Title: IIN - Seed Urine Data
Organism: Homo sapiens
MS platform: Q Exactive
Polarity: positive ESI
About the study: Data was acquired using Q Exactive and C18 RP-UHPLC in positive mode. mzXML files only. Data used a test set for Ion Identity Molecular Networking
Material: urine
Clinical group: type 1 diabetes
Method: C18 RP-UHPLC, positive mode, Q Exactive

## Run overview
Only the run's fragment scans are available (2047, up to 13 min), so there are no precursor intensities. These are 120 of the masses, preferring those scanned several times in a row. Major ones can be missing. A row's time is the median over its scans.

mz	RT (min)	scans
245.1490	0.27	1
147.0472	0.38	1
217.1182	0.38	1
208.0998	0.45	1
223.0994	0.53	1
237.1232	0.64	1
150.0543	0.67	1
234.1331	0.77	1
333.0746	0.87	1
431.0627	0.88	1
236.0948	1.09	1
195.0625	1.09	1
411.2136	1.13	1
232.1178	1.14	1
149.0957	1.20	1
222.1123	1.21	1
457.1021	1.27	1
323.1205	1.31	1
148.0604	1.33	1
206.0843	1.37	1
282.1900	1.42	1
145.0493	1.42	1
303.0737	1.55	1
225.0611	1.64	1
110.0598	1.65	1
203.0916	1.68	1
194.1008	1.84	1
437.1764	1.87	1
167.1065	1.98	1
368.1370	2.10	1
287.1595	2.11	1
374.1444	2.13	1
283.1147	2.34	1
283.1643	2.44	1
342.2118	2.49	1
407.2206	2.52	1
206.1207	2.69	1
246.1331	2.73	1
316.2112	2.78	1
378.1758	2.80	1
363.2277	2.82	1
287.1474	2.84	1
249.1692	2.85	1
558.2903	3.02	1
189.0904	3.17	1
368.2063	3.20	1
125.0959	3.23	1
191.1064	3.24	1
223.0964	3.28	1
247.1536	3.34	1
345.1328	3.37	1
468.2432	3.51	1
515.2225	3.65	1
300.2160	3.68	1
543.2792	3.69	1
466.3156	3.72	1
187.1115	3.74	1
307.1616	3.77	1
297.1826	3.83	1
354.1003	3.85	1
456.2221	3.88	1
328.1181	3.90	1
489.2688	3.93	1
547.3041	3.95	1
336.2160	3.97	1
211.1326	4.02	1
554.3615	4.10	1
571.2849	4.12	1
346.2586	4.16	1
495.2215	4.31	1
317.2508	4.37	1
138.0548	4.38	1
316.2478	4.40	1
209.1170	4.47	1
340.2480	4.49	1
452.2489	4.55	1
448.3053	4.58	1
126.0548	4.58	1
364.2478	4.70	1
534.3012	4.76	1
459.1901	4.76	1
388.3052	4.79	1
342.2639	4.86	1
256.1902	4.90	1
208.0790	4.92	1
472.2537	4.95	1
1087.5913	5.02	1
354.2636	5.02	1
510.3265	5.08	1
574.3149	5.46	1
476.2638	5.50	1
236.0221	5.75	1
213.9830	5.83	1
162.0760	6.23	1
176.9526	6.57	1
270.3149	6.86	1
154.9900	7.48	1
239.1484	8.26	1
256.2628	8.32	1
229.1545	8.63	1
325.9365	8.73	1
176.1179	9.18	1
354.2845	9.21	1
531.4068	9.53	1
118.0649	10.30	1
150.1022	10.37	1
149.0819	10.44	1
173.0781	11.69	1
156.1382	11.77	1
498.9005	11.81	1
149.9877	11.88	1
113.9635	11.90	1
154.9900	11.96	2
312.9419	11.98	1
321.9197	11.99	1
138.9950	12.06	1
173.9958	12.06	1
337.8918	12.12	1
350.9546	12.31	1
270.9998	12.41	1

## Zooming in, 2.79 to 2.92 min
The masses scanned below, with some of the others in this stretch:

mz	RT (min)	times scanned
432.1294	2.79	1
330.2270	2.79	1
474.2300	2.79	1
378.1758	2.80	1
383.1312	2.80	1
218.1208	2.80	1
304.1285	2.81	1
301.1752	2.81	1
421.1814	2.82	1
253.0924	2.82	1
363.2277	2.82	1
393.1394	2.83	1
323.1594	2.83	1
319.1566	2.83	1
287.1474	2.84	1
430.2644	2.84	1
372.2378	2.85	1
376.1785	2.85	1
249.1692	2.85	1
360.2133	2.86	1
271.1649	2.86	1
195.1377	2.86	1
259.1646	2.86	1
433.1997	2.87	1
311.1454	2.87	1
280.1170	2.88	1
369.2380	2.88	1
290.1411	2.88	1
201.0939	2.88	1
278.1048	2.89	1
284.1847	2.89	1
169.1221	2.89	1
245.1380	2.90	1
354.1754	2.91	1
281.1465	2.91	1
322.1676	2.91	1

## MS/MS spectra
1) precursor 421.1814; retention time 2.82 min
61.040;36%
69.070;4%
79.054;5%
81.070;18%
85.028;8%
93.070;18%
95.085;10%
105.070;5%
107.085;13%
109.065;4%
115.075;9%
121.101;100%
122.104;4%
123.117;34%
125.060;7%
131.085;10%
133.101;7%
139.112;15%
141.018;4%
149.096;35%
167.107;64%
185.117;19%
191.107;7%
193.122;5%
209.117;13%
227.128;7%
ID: Ranked ion formulas (unconfirmed): C17H29N2O10+, score 0.85. The first would be C17H28N2O10 as [M+H]+. Under C17H29N2O10+: peaks explained: 227.128 C12H19O4+, 209.117 C12H17O3+, 193.122 C12H17O2+, 191.107 C12H15O2+, 185.117 C10H17O3+, 167.107 C10H15O2+, 149.096 C10H13O+, 141.018 C6H5O4+, 139.112 C9H15O+, 133.101 C10H13+, 131.085 C10H11+, 125.060 C7H9O2+, 123.117 C9H15+, 121.101 C9H13+, 115.075 C6H11O2+, 109.065 C7H9O+, 107.085 C8H11+, 105.070 C8H9+, 95.085 C7H11+, 93.070 C7H9+, 85.028 C4H5O2+, 81.070 C6H9+, 79.054 C6H7+, 69.070 C5H9+.

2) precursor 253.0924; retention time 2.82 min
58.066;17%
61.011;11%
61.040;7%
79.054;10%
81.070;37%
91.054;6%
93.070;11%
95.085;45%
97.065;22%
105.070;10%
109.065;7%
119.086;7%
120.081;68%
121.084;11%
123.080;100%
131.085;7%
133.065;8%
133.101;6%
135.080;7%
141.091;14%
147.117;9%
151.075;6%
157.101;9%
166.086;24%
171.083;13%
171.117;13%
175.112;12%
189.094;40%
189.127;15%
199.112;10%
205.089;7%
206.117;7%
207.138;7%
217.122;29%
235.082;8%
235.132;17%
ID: Ranked ion formulas (unconfirmed): C10H13N4O4+, score 0.82. The first would be C10H12N4O4 as [M+H]+. Under C10H13N4O4+: fragments: 235.082 C10H11N4O3+, 166.086 C9H12NO2+, 141.091 C8H13O2+, 123.080 C8H11O+, 120.081 C8H10N+, 109.065 C7H9O+, 105.070 C8H9+, 97.065 C6H9O+, 95.085 C7H11+, 93.070 C7H9+, 91.054 C7H7+, 81.070 C6H9+, 79.054 C6H7+, 58.066 C3H8N+.

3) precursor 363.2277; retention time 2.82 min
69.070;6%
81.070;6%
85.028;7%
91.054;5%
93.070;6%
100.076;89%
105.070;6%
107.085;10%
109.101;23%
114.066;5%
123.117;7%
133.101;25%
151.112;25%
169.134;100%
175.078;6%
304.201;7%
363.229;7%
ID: Ranked ion formulas (unconfirmed): C20H31N2O4+, score 0.48. Fragments with one fitting formula: 169.134 C9H17N2O+, 151.112 C10H15O+, 133.101 C10H13+, 123.117 C9H15+, 114.066 C4H8N3O+, 109.101 C8H13+, 107.085 C8H11+, 105.070 C8H9+, 100.076 C5H10NO+, 93.070 C7H9+, 85.028 C4H5O2+, 81.070 C6H9+, 69.070 C5H9+.

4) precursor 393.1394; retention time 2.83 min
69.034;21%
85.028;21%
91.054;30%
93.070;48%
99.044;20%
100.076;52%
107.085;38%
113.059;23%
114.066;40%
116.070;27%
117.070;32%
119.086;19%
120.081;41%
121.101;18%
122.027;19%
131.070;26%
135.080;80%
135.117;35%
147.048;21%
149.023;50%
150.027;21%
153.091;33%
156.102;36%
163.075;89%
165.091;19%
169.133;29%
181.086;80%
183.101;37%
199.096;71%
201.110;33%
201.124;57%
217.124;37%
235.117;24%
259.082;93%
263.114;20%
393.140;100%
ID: Ranked ion formulas (unconfirmed): C17H21N4O7+, score 0.36. Losses from the precursor: C12H20O10 to 69.034. Fragments with one fitting formula: 169.133 C9H17N2O+, 156.102 C8H14NO2+, 135.117 C10H15+, 135.080 C9H11O+, 121.101 C9H13+, 120.081 C8H10N+, 119.086 C9H11+, 117.070 C9H9+, 116.070 C5H10NO2+, 114.066 C4H8N3O+, 113.059 C6H9O2+, 107.085 C8H11+, 100.076 C5H10NO+, 99.044 C5H7O2+, 93.070 C7H9+, 91.054 C7H7+, 85.028 C4H5O2+, 69.034 C4H5O+.

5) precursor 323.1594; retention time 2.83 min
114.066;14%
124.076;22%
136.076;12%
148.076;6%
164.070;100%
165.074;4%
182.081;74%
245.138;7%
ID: Best ion formula, uncertain: C16H23N2O5+.
Peak formulas, by exact mass:
- 245.138 C12H21O5+ (C4H2N2 lost)
- 182.081 C9H12NO3+
- 164.070 C9H10NO2+
- 148.076 C9H10NO+
- 136.076 C8H10NO+
- 124.076 C7H10NO+

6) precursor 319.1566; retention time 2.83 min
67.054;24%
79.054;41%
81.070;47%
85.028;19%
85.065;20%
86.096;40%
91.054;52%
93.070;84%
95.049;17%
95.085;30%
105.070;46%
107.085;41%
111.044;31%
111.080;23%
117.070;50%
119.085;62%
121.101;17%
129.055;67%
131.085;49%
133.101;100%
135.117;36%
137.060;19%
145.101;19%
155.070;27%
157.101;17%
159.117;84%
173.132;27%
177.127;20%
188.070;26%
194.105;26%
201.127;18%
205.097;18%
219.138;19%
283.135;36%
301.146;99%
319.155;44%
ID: Losses from the precursor: H2O to 301.146, 2 H2O to 283.135. Fragments with one fitting formula: 173.132 C13H17+, 159.117 C12H15+, 157.101 C12H13+, 155.070 C8H11O3+, 145.101 C11H13+, 135.117 C10H15+, 133.101 C10H13+, 131.085 C10H11+, 129.055 C6H9O3+, 121.101 C9H13+, 119.085 C9H11+, 117.070 C9H9+, 111.080 C7H11O+, 111.044 C6H7O2+, 107.085 C8H11+, 105.070 C8H9+, 95.085 C7H11+, 95.049 C6H7O+, 93.070 C7H9+, 91.054 C7H7+, 86.096 C5H12N+, 85.065 C5H9O+, 85.028 C4H5O2+, 81.070 C6H9+, 79.054 C6H7+, 67.054 C5H7+.

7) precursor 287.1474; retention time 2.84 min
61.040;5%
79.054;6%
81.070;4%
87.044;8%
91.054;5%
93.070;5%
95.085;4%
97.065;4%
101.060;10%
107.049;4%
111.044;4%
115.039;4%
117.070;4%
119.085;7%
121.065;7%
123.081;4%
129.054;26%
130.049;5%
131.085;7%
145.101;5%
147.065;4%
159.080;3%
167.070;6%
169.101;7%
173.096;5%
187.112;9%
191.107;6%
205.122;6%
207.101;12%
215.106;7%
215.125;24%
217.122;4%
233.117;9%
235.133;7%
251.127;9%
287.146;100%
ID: C12H24NaO6+; most likely C12H24O6 as [M+Na]+. No structure assigned. This scan alone may not settle the call.
Chance of each structure for C12H24O6 [M+Na]+:
- 3-[2-[2-(2-propoxyethoxy)ethoxy]ethoxy]propanoic acid, CCCOCCOCCOCCOCCC(=O)O: 0.08
- 2-hexoxy-6-(hydroxymethyl)oxane-3,4,5-triol, CCCCCCOC1OC(CO)C(O)C(O)C1O: 0.03
- none of these: 0.89
Peak formulas, by exact mass:
- 287.146 C12H24NaO6+ (precursor)
- 215.125 C9H20NaO4+ (C3H4O2 lost)
- 191.107 C12H15O2+
- 167.070 C9H11O3+
- 159.080 C11H11O+
- 147.065 C6H11O4+
- 145.101 C11H13+
- 131.085 C10H11+
- 129.054 C6H9O3+
- 123.081 C8H11O+
- 121.065 C8H9O+
- 119.085 C9H11+
- 117.070 C9H9+
- 115.039 C5H7O3+
- 111.044 C6H7O2+
- 107.049 C7H7O+
- 101.060 C5H9O2+
- 97.065 C6H9O+
- 95.085 C7H11+
- 93.070 C7H9+
- 91.054 C7H7+
- 87.044 C4H7O2+
- 81.070 C6H9+
- 79.054 C6H7+

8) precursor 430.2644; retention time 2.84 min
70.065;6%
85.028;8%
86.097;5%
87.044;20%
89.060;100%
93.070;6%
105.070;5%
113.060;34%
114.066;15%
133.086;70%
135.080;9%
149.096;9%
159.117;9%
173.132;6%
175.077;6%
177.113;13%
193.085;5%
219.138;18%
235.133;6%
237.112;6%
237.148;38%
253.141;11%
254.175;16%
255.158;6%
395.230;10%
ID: C18H40NO10+; most likely C18H36O10 as [M+NH4]+. No structure assigned. This scan alone may not settle the call.
Chance of each structure for C18H36O10 [M+NH4]+:
- O=C(O)CCCOCCOCCOCCOCCOCCOCCOCCO (in silico): 0.07
- COC(=O)CCOCCOCCOCCOCCOCCOCCOCCO: 0.06
- O=CCOCCOCCOCCOCCOCCOCCOCCOCCO (in silico): 0.03
- none of these: 0.84
Peak formulas, by exact mass:
- 235.133 C14H19O3+
- 219.138 C14H19O2+
- 177.113 C8H17O4+
- 173.132 C13H17+
- 159.117 C12H15+
- 149.096 C10H13O+
- 135.080 C9H11O+
- 133.086 C6H13O3+
- 113.060 C6H9O2+
- 105.070 C8H9+
- 93.070 C7H9+
- 89.060 C4H9O2+
- 87.044 C4H7O2+
- 85.028 C4H5O2+

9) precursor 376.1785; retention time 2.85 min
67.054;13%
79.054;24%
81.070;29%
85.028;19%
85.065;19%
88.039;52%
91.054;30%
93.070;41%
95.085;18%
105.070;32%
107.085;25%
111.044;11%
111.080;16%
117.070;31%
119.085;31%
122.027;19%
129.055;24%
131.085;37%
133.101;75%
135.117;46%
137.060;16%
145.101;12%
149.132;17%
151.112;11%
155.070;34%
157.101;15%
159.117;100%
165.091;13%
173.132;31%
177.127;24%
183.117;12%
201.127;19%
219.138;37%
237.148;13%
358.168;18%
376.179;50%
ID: Best ion formula, uncertain: C17H30NO6S+.
Peak formulas, by exact mass:
- 376.179 C17H30NO6S+ (precursor)
- 358.168 C17H28NO5S+ (H2O lost)
- 237.148 C14H21O3+
- 219.138 C14H19O2+
- 201.127 C14H17O+
- 183.117 C14H15+
- 177.127 C12H17O+
- 173.132 C13H17+
- 165.091 C10H13O2+
- 159.117 C12H15+
- 157.101 C12H13+
- 155.070 C8H11O3+
- 151.112 C10H15O+
- 149.132 C11H17+
- 145.101 C11H13+
- 137.060 C8H9O2+
- 135.117 C10H15+
- 133.101 C10H13+
- 131.085 C10H11+
- 129.055 C6H9O3+
- 122.027 C3H8NO2S+
- 119.085 C9H11+
- 117.070 C9H9+
- 111.080 C7H11O+
- 111.044 C6H7O2+
- 107.085 C8H11+
- 105.070 C8H9+
- 95.085 C7H11+
- 93.070 C7H9+
- 91.054 C7H7+
- 88.039 C3H6NO2+
- 85.065 C5H9O+
- 85.028 C4H5O2+
- 81.070 C6H9+
- 79.054 C6H7+
- 67.054 C5H7+

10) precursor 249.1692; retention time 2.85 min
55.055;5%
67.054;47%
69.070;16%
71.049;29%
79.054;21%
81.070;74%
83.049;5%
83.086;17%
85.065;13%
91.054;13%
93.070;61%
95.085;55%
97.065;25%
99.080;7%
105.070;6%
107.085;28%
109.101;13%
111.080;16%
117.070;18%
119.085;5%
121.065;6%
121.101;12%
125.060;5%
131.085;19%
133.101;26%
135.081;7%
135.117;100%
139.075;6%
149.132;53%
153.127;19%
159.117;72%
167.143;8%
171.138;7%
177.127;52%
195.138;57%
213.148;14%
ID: C12H25O5+; most likely C12H24O5 as [M+H]+. No structure assigned.
Chance of each structure for C12H24O5 [M+H]+:
- 3,5,7-trihydroxydodecanoic acid, CCCCCC(O)CC(O)CC(O)CC(=O)O: 0.26
- none of these: 0.74
Peak formulas, by exact mass:
- 213.148 C12H21O3+ (2 H2O lost)
- 195.138 C12H19O2+ (3 H2O lost)
- 177.127 C12H17O+
- 171.138 C10H19O2+ (C2H6O3 lost)
- 167.143 C11H19O+
- 159.117 C12H15+
- 153.127 C10H17O+
- 149.132 C11H17+
- 135.117 C10H15+
- 135.081 C9H11O+
- 133.101 C10H13+
- 131.085 C10H11+
- 125.060 C7H9O2+
- 121.101 C9H13+
- 121.065 C8H9O+
- 119.085 C9H11+
- 117.070 C9H9+
- 111.080 C7H11O+
- 109.101 C8H13+
- 107.085 C8H11+
- 105.070 C8H9+
- 99.080 C6H11O+
- 97.065 C6H9O+
- 95.085 C7H11+
- 93.070 C7H9+
- 91.054 C7H7+
- 85.065 C5H9O+
- 83.086 C6H11+
- 83.049 C5H7O+
- 81.070 C6H9+
- 79.054 C6H7+
- 71.049 C4H7O+
- 69.070 C5H9+
- 67.054 C5H7+
- 55.055 C4H7+

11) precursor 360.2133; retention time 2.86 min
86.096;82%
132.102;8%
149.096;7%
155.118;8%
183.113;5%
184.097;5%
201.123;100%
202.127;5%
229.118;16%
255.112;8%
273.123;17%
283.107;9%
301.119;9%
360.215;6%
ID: Tentatively Asp-Ile-Ile, CCC(C)C(NC(=O)C(NC(=O)C(N)CC(=O)O)C(C)CC)C(=O)O or a related isomer (C16H29N3O6, [M+H]+).
Peak formulas, by exact mass:
- 360.215 C16H30N3O6+ (precursor)
- 229.118 C10H17N2O4+
- 201.123 C9H17N2O3+
- 184.097 C9H14NO3+
- 183.113 C9H15N2O2+
- 155.118 C8H15N2O+
- 149.096 C10H13O+
- 132.102 C6H14NO2+
- 86.096 C5H12N+

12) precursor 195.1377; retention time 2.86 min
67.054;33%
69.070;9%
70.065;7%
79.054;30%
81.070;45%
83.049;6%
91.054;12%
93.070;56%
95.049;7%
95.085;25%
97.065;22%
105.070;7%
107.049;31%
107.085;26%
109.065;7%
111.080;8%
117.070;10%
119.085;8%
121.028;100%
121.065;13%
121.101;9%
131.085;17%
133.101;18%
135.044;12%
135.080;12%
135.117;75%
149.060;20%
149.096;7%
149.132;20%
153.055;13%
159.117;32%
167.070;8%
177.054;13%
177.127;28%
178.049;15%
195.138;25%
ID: Ion formula C12H19O2+; adduct and structure open.
Peak formulas, by exact mass:
- 195.138 C12H19O2+ (precursor)
- 177.127 C12H17O+ (H2O lost)
- 159.117 C12H15+ (2 H2O lost)
- 149.132 C11H17+ (CH2O2 lost)
- 149.096 C10H13O+ (C2H6O lost)
- 135.117 C10H15+ (C2H4O2 lost)
- 135.080 C9H11O+ (C3H8O lost)
- 133.101 C10H13+ (C2H6O2 lost)
- 131.085 C10H11+
- 121.101 C9H13+ (C3H6O2 lost)
- 121.065 C8H9O+ (C4H10O lost)
- 119.085 C9H11+ (C3H8O2 lost)
- 117.070 C9H9+
- 111.080 C7H11O+ (C5H8O lost)
- 109.065 C7H9O+ (C5H10O lost)
- 107.085 C8H11+ (C4H8O2 lost)
- 107.049 C7H7O+ (C5H12O lost)
- 105.070 C8H9+ (C4H10O2 lost)
- 97.065 C6H9O+ (C6H10O lost)
- 95.085 C7H11+
- 95.049 C6H7O+
- 93.070 C7H9+
- 91.054 C7H7+
- 83.049 C5H7O+
- 81.070 C6H9+
- 79.054 C6H7+
- 69.070 C5H9+
- 67.054 C5H7+

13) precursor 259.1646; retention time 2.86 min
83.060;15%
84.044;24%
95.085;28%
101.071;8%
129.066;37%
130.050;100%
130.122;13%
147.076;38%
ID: Tentatively 4-methylhexanoylglutamine, CCC(C)CCC(=O)NC(CCC(N)=O)C(=O)O or a related isomer (C12H22N2O4, [M+H]+).
Peak formulas, by exact mass:
- 147.076 C5H11N2O3+
- 130.122 C7H16NO+
- 130.050 C5H8NO3+
- 129.066 C5H9N2O2+
- 101.071 C4H9N2O+
- 95.085 C7H11+
- 84.044 C4H6NO+
- 83.060 C4H7N2+

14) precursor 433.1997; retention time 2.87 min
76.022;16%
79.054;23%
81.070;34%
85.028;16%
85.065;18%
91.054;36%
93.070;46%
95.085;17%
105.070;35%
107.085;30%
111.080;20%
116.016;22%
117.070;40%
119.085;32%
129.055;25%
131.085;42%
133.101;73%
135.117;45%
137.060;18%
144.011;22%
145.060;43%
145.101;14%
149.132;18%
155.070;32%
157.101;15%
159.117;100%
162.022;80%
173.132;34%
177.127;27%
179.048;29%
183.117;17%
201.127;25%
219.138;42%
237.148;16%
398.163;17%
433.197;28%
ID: Ranked ion formulas (unconfirmed): C19H33N2O7S+, score 0.80. The first would be C19H32N2O7S as [M+H]+. Under C19H33N2O7S+: fragments: 398.163 C19H28NO6S+, 237.148 C14H21O3+, 219.138 C14H19O2+, 201.127 C14H17O+, 183.117 C14H15+, 177.127 C12H17O+, 173.132 C13H17+, 162.022 C5H8NO3S+, 159.117 C12H15+, 157.101 C12H13+, 155.070 C8H11O3+, 149.132 C11H17+, 145.101 C11H13+, 145.060 C5H9N2O3+, 144.011 C5H6NO2S+, 137.060 C8H9O2+, 135.117 C10H15+, 133.101 C10H13+, 131.085 C10H11+, 129.055 C6H9O3+, 119.085 C9H11+, 117.070 C9H9+, 116.016 C4H6NOS+, 111.080 C7H11O+, 107.085 C8H11+, 105.070 C8H9+, 95.085 C7H11+, 93.070 C7H9+, 91.054 C7H7+, 85.065 C5H9O+, 85.028 C4H5O2+, 81.070 C6H9+, 79.054 C6H7+, 76.022 C2H6NS+. Losses from the precursor: H2O + NH3 to 398.163.

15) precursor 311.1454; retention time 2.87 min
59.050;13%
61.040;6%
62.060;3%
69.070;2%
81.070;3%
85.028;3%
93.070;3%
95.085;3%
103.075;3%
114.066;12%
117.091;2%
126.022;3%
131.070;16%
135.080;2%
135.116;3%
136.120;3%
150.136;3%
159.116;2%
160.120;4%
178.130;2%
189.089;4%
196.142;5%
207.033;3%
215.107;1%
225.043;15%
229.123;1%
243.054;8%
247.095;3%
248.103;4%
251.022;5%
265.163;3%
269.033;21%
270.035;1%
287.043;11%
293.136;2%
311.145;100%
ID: Best ion formula, uncertain: C14H24NaO6+. This scan alone may not settle the call.

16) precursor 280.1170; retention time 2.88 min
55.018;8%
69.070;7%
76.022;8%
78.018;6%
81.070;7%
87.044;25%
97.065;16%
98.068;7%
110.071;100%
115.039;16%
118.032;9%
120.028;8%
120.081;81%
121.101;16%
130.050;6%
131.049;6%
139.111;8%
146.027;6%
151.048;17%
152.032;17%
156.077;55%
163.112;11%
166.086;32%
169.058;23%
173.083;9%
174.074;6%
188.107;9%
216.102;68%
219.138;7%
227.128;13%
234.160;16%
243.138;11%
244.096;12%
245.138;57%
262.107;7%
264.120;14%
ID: Ion formula C14H18NO5+; adduct and structure open.

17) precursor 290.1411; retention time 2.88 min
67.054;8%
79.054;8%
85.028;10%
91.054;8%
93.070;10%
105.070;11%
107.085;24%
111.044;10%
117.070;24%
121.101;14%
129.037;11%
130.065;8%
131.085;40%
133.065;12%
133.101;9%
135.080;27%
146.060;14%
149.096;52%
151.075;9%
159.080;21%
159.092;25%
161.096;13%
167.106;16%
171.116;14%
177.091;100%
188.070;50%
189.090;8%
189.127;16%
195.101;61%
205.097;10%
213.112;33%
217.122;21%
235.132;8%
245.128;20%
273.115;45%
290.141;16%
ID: Ranked ion formulas (unconfirmed): C13H24NO4S+, score 0.44. Losses from the precursor: NH3 to 273.115. Fragments with one fitting formula: 171.116 C13H15+, 159.092 C10H11N2+, 133.101 C10H13+, 131.085 C10H11+, 130.065 C9H8N+, 121.101 C9H13+, 117.070 C9H9+, 111.044 C6H7O2+, 107.085 C8H11+, 105.070 C8H9+, 93.070 C7H9+, 91.054 C7H7+, 85.028 C4H5O2+, 79.054 C6H7+, 67.054 C5H7+.

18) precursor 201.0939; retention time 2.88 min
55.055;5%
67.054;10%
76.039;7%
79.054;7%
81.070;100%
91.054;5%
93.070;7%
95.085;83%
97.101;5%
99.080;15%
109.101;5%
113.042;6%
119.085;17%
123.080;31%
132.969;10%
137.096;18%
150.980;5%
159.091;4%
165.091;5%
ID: Ion formula C10H17O2S+; adduct and structure open.
Peak formulas, by exact mass:
- 165.091 C10H13O2+
- 137.096 C9H13O+ (CH4OS lost)
- 123.080 C8H11O+ (C2H6OS lost)
- 119.085 C9H11+
- 113.042 C6H9S+ (C4H8O2 lost)
- 109.101 C8H13+ (C2H4O2S lost)
- 99.080 C6H11O+
- 97.101 C7H13+
- 95.085 C7H11+
- 93.070 C7H9+
- 91.054 C7H7+
- 81.070 C6H9+
- 79.054 C6H7+
- 67.054 C5H7+
- 55.055 C4H7+

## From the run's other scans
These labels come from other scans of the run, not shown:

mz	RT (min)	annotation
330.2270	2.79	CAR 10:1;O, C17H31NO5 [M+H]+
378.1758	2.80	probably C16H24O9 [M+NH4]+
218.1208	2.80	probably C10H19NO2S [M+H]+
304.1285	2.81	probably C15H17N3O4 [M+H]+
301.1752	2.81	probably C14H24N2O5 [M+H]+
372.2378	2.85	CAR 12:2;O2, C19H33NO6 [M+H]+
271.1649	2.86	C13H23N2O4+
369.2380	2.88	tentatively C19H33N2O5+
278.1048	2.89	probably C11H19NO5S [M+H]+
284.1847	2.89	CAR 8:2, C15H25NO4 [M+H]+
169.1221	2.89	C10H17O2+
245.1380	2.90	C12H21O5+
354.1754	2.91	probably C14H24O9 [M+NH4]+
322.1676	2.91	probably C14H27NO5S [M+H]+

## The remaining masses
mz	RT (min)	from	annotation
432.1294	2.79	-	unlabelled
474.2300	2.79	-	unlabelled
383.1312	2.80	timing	probably [M+Na]+ of the molecule that gives 378.1758 (C16H24O9)
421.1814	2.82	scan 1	unlabelled
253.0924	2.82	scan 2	unlabelled
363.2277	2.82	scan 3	unlabelled
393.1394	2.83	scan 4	unlabelled
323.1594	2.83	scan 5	tentatively C16H23N2O5+
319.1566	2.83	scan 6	unlabelled
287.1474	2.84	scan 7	probably C12H24O6 [M+Na]+
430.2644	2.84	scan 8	probably C18H36O10 [M+NH4]+
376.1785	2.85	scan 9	tentatively C17H30NO6S+
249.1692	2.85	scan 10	probably C12H24O5 [M+H]+
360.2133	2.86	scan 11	tentatively Asp-Ile-Ile or an isomer, C16H29N3O6 [M+H]+
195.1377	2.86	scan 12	C12H19O2+
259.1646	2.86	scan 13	tentatively 4-methylhexanoylglutamine or an isomer, C12H22N2O4 [M+H]+
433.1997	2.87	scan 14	unlabelled
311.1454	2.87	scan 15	tentatively C14H24NaO6+
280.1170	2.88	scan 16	probably C14H18NO5+
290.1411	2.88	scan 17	unlabelled
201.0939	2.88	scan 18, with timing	probably [M+H-NH3]+ of the molecule that gives 218.1208 (C10H19NO2S)
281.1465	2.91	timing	probably [M+Na]+ of the molecule that gives 259.1646 (tentatively 4-methylhexanoylglutamine or an isomer)

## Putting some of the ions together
- At 2.80 min, 2 masses probably come from one molecule, C16H24O9: 378.1758 [M+NH4]+ and 383.1312 [M+Na]+.
- At 2.80 min, 2 masses probably come from one molecule, C10H19NO2S: 218.1208 [M+H]+ and 201.0939 [M+H-NH3]+.
- At 2.86 min, 2 masses probably come from one molecule, tentatively 4-methylhexanoylglutamine or an isomer (C12H22N2O4): 259.1646 [M+H]+ and 281.1465 [M+Na]+.